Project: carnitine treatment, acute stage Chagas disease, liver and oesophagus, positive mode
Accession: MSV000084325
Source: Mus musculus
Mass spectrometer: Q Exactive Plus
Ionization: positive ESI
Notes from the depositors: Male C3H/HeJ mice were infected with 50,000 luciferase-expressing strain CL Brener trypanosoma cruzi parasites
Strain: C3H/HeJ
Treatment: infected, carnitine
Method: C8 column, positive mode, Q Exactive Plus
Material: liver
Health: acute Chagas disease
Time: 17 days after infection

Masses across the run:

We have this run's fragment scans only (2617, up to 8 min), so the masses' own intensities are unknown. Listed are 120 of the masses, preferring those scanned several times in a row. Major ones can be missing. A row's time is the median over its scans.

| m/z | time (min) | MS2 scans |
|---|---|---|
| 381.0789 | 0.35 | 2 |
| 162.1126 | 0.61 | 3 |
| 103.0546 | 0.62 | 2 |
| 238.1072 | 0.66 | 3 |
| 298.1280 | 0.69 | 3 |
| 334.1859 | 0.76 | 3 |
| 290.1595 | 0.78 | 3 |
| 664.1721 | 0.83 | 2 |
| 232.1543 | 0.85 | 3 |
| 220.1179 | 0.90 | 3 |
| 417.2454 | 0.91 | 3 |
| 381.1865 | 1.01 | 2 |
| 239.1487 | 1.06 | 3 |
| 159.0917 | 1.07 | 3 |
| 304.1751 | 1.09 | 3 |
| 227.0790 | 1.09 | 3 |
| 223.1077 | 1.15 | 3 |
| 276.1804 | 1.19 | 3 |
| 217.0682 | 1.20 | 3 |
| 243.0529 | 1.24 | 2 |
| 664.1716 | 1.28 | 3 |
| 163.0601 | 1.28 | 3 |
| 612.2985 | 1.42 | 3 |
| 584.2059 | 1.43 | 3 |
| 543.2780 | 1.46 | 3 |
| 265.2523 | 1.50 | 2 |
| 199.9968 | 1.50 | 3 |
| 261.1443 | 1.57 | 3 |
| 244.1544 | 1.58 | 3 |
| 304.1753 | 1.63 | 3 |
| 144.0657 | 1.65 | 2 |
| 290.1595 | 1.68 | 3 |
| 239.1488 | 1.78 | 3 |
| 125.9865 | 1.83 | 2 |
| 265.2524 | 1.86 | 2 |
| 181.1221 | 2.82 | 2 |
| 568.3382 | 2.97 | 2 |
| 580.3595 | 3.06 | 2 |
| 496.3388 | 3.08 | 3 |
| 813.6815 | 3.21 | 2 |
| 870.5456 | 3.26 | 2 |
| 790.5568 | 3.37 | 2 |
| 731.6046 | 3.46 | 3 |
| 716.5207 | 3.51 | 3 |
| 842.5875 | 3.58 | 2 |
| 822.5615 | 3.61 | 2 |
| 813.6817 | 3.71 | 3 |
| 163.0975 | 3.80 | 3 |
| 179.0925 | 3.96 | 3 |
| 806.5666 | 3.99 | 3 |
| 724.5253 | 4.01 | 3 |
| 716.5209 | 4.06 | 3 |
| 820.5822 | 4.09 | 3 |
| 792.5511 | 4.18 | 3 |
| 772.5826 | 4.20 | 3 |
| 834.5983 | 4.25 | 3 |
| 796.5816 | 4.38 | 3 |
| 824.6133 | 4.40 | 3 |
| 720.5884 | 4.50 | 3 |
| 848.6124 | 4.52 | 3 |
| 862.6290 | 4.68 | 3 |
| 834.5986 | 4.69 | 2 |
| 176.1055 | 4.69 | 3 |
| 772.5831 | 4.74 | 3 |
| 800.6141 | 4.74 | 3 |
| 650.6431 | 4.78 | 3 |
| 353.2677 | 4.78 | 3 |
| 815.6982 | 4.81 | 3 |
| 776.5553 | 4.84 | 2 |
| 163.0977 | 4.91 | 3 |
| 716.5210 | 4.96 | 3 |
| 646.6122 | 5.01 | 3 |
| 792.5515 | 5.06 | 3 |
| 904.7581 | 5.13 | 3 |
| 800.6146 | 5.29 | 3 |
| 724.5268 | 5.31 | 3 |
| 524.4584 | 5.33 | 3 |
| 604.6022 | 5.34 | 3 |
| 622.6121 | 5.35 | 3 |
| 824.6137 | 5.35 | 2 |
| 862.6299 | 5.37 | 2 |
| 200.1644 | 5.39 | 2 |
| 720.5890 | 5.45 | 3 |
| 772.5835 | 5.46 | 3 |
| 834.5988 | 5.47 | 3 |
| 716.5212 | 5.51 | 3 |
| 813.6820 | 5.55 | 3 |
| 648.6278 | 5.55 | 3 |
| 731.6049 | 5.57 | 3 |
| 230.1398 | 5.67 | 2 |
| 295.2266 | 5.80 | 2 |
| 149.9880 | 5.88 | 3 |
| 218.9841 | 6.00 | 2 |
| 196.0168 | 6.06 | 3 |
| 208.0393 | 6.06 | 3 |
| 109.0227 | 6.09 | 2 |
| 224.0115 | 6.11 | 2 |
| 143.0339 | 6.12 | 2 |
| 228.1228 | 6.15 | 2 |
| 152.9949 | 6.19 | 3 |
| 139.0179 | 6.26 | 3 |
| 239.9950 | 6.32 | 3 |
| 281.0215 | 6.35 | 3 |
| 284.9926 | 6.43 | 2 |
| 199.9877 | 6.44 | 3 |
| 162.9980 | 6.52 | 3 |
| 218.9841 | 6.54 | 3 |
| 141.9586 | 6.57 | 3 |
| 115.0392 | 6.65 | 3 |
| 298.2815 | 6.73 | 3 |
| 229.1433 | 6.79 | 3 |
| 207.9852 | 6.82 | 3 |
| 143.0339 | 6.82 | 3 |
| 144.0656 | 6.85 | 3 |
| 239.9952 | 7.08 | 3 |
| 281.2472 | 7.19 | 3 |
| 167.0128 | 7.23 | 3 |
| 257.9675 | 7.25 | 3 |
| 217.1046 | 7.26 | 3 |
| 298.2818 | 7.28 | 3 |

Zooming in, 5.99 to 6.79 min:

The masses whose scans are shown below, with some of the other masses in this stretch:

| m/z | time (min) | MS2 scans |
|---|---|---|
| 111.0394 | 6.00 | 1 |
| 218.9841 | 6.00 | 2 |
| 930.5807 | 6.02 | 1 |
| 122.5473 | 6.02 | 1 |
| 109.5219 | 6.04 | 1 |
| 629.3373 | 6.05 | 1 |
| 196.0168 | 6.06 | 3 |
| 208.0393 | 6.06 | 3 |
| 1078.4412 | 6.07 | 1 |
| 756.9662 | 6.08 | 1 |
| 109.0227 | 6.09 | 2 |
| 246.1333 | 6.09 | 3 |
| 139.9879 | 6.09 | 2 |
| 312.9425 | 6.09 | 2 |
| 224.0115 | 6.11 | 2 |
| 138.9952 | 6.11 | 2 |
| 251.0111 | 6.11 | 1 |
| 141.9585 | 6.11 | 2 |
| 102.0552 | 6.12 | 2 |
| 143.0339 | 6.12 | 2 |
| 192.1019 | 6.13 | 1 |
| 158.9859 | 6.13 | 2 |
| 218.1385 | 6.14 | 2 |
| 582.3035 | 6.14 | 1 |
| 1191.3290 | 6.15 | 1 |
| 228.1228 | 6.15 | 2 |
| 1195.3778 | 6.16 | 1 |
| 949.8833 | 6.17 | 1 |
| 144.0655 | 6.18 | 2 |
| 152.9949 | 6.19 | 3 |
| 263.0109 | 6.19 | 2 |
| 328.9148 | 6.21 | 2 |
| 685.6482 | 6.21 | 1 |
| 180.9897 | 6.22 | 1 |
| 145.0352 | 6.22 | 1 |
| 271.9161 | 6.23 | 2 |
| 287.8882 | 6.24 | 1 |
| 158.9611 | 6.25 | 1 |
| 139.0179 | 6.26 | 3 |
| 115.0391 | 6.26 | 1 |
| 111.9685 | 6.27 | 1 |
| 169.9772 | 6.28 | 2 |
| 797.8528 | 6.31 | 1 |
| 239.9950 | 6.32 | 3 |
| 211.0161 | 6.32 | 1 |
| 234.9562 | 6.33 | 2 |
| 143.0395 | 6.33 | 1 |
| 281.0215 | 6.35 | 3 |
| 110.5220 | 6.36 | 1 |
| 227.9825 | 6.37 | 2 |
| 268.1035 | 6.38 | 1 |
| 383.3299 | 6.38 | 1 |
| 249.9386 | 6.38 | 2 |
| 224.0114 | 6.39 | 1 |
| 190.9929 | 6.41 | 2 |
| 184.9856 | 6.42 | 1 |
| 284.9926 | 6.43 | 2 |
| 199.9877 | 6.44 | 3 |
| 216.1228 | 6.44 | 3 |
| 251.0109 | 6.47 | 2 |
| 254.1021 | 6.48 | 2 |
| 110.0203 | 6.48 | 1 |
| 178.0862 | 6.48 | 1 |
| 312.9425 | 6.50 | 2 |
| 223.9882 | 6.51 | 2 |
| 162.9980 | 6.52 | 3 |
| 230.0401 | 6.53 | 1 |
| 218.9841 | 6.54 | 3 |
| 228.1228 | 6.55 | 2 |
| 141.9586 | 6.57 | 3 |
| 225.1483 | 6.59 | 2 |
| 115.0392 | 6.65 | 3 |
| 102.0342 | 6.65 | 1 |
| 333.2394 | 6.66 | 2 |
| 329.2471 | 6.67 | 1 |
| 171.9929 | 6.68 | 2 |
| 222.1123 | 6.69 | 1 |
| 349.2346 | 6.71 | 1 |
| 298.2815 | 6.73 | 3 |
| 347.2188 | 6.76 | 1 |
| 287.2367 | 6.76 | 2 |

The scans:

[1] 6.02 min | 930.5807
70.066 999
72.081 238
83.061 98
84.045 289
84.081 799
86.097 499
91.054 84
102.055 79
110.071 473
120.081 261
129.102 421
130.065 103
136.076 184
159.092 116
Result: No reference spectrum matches. Formula: undetermined. Low-mass fragments fit 110.071 C5H8N3+, 86.097 C5H12N+, 84.081 C5H10N+, 84.045 C4H6NO+, 70.066 C4H8N+. Often a marker: 110.071 (histidine immonium), 86.097 (leucine or isoleucine immonium), 84.081 (lysine or pipecolate immonium); isomers are possible.

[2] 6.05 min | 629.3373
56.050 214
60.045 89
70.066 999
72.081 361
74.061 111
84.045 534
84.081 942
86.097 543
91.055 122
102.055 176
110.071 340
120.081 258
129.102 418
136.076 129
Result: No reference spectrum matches. Formula: undetermined. Low-mass fragments fit 86.097 C5H12N+, 84.081 C5H10N+, 84.045 C4H6NO+, 72.081 C4H10N+, 70.066 C4H8N+. Often a marker: 86.097 (leucine or isoleucine immonium), 84.081 (lysine or pipecolate immonium), 84.045 (glutamate or glutamine fragment); isomers are possible.

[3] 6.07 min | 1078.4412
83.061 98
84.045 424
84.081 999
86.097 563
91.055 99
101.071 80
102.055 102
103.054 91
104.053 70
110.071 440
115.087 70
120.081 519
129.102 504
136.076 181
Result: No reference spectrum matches. Formula: undetermined. Low-mass fragments fit 120.081 C8H10N+, 110.071 C5H8N3+, 86.097 C5H12N+, 84.081 C5H10N+, 84.045 C4H6NO+. Often a marker: 120.081 (phenylalanine immonium), 110.071 (histidine immonium), 86.097 (leucine or isoleucine immonium); isomers are possible.

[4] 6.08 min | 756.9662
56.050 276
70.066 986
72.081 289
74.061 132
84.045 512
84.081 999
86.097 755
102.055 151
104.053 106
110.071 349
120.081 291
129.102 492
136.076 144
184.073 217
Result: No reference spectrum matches. Formula: undetermined. Low-mass fragments fit 110.071 C5H8N3+, 86.097 C5H12N+, 84.081 C5H10N+, 84.045 C4H6NO+, 70.066 C4H8N+. Often a marker: 110.071 (histidine immonium), 84.081 (lysine or pipecolate immonium), 84.045 (glutamate or glutamine fragment); isomers are possible.

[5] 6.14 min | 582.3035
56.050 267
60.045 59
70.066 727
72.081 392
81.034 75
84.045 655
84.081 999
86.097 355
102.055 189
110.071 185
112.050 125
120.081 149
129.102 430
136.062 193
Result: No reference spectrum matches. Formula: undetermined. Low-mass fragments fit 86.097 C5H12N+, 84.081 C5H10N+, 84.045 C4H6NO+, 72.081 C4H10N+, 70.066 C4H8N+. Often a marker: 86.097 (leucine or isoleucine immonium), 84.081 (lysine or pipecolate immonium), 84.045 (glutamate or glutamine fragment); isomers are possible.

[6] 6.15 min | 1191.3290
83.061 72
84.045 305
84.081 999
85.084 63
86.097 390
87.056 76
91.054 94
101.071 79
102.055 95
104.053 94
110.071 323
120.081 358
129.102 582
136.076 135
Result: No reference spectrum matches. Formula: undetermined. Low-mass fragments fit 120.081 C8H10N+, 110.071 C5H8N3+, 86.097 C5H12N+, 84.081 C5H10N+, 84.045 C4H6NO+. Often a marker: 120.081 (phenylalanine immonium), 110.071 (histidine immonium), 86.097 (leucine or isoleucine immonium); isomers are possible.

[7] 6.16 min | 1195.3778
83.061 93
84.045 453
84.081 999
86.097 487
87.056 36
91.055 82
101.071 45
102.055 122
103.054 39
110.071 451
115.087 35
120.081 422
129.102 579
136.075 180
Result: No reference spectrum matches. Formula: undetermined. Low-mass fragments fit 120.081 C8H10N+, 110.071 C5H8N3+, 86.097 C5H12N+, 84.081 C5H10N+, 84.045 C4H6NO+. Often a marker: 120.081 (phenylalanine immonium), 110.071 (histidine immonium), 86.097 (leucine or isoleucine immonium); isomers are possible.

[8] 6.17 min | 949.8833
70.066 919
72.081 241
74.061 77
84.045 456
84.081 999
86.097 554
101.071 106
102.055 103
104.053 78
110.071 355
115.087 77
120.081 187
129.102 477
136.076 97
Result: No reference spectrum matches. Formula: undetermined. Low-mass fragments fit 110.071 C5H8N3+, 86.097 C5H12N+, 84.081 C5H10N+, 84.045 C4H6NO+, 70.066 C4H8N+. Often a marker: 110.071 (histidine immonium), 86.097 (leucine or isoleucine immonium), 84.081 (lysine or pipecolate immonium); isomers are possible.

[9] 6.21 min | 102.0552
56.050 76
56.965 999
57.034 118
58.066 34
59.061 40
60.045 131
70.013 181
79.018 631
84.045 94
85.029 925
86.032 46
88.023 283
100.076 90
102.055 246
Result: Assigned ions: 85.029 C4H5O2+, 60.045 C2H6NO+, 57.034 C3H5O+. Best ion formula, uncertain: C4H8NO2+. Some main peaks are unassigned, so the spectrum may be mixed.

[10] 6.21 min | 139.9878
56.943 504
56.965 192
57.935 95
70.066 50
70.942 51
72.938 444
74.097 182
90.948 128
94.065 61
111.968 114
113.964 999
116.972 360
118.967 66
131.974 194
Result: Reads as inorganic or metal-containing ion.

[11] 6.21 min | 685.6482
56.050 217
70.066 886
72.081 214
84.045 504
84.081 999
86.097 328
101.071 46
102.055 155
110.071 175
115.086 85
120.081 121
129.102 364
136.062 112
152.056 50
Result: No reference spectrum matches. Formula: undetermined. Low-mass fragments fit 86.097 C5H12N+, 84.081 C5H10N+, 84.045 C4H6NO+, 70.066 C4H8N+, 56.050 C3H6N+. Often a marker: 86.097 (leucine or isoleucine immonium), 84.081 (lysine or pipecolate immonium), 84.045 (glutamate or glutamine fragment); isomers are possible.

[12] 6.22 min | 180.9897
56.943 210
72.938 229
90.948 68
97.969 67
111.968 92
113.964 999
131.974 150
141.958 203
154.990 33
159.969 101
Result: Ion formula C6H6KO4+; adduct and structure open. Another ion of the same compound would help confirm this. Some main peaks are unassigned, so the spectrum may be mixed.

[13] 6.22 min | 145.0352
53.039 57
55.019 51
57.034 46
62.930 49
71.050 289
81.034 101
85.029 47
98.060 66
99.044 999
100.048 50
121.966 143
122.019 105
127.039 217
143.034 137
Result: Reads as inorganic or metal-containing ion. A better scan would help confirm this.

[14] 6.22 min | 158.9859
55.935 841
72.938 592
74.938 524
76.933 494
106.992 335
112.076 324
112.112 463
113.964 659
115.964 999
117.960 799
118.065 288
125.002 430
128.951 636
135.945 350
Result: Reads as inorganic or metal-containing ion.

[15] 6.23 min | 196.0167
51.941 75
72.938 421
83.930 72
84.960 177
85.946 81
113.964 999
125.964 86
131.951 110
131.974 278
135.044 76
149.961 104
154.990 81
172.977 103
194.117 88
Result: Reads as inorganic or metal-containing ion.

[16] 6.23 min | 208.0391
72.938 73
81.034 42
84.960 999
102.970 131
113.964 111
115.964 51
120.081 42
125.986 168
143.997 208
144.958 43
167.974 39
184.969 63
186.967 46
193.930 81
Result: Reads as inorganic or metal-containing ion.

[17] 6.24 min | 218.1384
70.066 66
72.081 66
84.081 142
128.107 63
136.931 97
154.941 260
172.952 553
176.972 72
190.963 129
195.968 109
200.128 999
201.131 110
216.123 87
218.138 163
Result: Fragment formulas: 200.128 C10H18NO3+, 128.107 C7H14NO+, 84.081 C5H10N+, 72.081 C4H10N+, 70.066 C4H8N+. Best ion formula, uncertain: C10H20NO4+.

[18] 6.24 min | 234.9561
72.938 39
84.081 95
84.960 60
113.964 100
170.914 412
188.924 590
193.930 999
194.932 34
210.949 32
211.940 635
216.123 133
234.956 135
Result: Reads as inorganic or metal-containing ion.

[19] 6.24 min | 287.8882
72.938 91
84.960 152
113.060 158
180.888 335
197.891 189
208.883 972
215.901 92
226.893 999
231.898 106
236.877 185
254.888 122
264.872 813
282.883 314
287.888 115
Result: Reads as inorganic or metal-containing ion.

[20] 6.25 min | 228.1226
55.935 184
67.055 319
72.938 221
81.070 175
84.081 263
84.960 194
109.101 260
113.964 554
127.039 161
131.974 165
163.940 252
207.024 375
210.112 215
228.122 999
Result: Ion formula C11H18NO4+; adduct and structure open. A better scan would help confirm this.

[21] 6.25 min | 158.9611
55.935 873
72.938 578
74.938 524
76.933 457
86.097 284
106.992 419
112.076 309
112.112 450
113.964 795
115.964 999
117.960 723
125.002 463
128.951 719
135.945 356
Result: Reads as inorganic or metal-containing ion.

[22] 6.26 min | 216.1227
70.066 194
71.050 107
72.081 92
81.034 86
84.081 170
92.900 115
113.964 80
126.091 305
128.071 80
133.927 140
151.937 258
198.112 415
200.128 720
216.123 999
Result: Peaks explained: 198.112 C10H16NO3+, 126.091 C7H12NO+, 84.081 C5H10N+, 72.081 C4H10N+, 71.050 C4H7O+, 70.066 C4H8N+. Ion formula C10H18NO4+; adduct and structure open.

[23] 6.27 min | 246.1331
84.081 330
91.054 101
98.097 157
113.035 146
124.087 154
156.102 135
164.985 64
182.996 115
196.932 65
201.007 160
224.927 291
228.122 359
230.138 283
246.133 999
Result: Best ion formula, uncertain: C11H20NO5+. The call may need more than this one scan.

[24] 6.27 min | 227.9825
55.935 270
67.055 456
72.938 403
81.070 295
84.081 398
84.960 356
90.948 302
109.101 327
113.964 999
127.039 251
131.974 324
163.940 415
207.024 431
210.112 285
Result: Probably not a sample metabolite as such: iron adduct ion, FeC6H8N2O4+.

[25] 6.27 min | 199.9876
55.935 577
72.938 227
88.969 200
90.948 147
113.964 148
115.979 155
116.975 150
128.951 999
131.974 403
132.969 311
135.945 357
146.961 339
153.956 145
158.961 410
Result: Reads as inorganic or metal-containing ion.

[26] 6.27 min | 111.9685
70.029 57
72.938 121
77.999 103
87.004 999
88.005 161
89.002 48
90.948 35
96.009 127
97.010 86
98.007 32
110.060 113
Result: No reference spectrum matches. Formula: undetermined.

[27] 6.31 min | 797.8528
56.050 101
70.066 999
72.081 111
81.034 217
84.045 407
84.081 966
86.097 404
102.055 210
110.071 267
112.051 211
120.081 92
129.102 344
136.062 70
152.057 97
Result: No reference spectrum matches. Formula: undetermined. Low-mass fragments fit 129.102 C6H13N2O+, 86.097 C5H12N+, 84.081 C5H10N+, 84.045 C4H6NO+, 70.066 C4H8N+. Often a marker: 86.097 (leucine or isoleucine immonium), 84.081 (lysine or pipecolate immonium), 84.045 (glutamate or glutamine fragment); isomers are possible.

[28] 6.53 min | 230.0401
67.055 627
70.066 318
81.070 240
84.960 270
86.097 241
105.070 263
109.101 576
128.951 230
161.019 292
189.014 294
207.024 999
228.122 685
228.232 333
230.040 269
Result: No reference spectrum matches. Formula: undetermined.

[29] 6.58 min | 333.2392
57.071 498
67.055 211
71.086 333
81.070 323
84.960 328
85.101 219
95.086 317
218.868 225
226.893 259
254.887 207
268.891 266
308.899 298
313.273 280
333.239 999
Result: Best ion formula, uncertain: C19H34NaO3+. Another ion of the same compound would help confirm this.

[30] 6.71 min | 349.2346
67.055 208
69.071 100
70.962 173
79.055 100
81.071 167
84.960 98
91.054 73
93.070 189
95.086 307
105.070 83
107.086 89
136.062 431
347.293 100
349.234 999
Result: Peaks explained: 95.086 C7H11+, 93.070 C7H9+, 81.071 C6H9+, 67.055 C5H7+. Ion C19H34NaO4+, likely [M+Na]+ of C19H34O4; structure open.

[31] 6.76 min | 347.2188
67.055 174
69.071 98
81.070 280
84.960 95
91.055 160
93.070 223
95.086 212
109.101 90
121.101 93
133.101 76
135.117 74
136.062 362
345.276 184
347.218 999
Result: Fragments: 95.086 C7H11+, 93.070 C7H9+, 81.070 C6H9+, 67.055 C5H7+. Best ion formula, uncertain: C19H32NaO4+.

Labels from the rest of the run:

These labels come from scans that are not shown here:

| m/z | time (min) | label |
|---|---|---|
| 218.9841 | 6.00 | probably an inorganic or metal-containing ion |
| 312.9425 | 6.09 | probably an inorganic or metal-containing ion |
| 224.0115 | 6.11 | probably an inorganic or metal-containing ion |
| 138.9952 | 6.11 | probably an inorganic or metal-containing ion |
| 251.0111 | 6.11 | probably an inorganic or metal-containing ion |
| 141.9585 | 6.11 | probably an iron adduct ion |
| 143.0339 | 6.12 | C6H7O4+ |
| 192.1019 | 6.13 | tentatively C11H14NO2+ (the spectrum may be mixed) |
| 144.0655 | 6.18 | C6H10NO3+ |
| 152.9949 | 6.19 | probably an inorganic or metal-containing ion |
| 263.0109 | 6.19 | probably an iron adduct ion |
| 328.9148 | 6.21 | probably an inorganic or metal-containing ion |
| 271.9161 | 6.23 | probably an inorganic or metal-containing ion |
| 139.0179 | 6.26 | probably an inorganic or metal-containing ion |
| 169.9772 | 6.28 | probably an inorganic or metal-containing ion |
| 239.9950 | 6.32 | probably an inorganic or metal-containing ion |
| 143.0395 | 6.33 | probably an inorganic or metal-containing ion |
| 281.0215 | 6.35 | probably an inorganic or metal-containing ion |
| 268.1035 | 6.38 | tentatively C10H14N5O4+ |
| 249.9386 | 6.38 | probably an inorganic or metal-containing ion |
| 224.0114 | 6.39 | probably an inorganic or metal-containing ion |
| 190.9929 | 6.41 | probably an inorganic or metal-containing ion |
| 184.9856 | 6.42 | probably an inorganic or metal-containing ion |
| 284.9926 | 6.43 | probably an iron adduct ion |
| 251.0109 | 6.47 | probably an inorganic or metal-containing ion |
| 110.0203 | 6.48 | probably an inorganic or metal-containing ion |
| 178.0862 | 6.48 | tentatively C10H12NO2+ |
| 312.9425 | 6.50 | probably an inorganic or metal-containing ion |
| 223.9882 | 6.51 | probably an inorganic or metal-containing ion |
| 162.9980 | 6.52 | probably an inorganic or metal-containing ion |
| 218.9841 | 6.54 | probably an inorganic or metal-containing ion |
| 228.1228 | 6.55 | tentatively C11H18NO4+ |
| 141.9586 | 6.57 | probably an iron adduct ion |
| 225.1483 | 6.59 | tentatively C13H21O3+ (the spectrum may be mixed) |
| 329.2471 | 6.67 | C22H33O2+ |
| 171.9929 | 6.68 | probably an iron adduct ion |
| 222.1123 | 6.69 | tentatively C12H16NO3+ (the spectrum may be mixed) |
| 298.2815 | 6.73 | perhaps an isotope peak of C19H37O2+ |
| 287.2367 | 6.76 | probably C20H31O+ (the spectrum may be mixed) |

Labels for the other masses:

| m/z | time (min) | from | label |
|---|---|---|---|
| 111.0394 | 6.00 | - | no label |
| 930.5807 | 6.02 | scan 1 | no label |
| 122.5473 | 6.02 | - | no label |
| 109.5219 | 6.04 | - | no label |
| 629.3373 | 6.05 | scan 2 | no label |
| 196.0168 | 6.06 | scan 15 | probably an inorganic or metal-containing ion |
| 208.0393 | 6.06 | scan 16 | probably an inorganic or metal-containing ion |
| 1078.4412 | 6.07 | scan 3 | no label |
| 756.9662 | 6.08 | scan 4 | no label |
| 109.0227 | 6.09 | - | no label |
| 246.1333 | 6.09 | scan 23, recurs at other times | tentatively C11H20NO5+ (perhaps background, or a peak's tail) |
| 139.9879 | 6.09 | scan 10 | probably an inorganic or metal-containing ion |
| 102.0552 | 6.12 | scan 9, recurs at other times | tentatively C4H8NO2+ (the spectrum may be mixed) (perhaps background, or a peak's tail) |
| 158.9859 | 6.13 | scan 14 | probably an inorganic or metal-containing ion |
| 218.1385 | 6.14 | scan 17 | tentatively C10H20NO4+ |
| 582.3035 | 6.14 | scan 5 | no label |
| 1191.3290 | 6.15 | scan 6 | no label |
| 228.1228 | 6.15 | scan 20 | probably C11H18NO4+ |
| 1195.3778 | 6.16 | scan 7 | no label |
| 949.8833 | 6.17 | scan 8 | no label |
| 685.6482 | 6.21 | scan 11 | no label |
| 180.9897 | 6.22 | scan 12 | probably C6H6KO4+ (the spectrum may be mixed) |
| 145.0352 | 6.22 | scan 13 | probably an inorganic or metal-containing ion |
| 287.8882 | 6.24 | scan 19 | probably an inorganic or metal-containing ion |
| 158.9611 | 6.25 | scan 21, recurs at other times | probably an inorganic or metal-containing ion (perhaps background, or a peak's tail) |
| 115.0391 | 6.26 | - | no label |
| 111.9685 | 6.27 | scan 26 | no label |
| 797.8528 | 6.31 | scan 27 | no label |
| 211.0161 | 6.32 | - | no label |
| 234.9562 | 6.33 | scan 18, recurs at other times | probably an inorganic or metal-containing ion (perhaps background, or a peak's tail) |
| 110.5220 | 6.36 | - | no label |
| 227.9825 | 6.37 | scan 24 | probably an iron adduct ion |
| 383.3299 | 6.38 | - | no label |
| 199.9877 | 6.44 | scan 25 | probably an inorganic or metal-containing ion |
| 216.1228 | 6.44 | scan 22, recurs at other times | C10H18NO4+ (perhaps background, or a peak's tail) |
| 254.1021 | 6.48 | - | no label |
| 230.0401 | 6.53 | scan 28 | no label |
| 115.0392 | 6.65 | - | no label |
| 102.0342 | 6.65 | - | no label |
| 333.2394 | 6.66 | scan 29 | tentatively C19H34NaO3+ |
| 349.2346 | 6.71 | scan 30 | probably C19H34O4 [M+Na]+ |
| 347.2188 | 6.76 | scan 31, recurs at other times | tentatively C19H32NaO4+ (perhaps background, or a peak's tail) |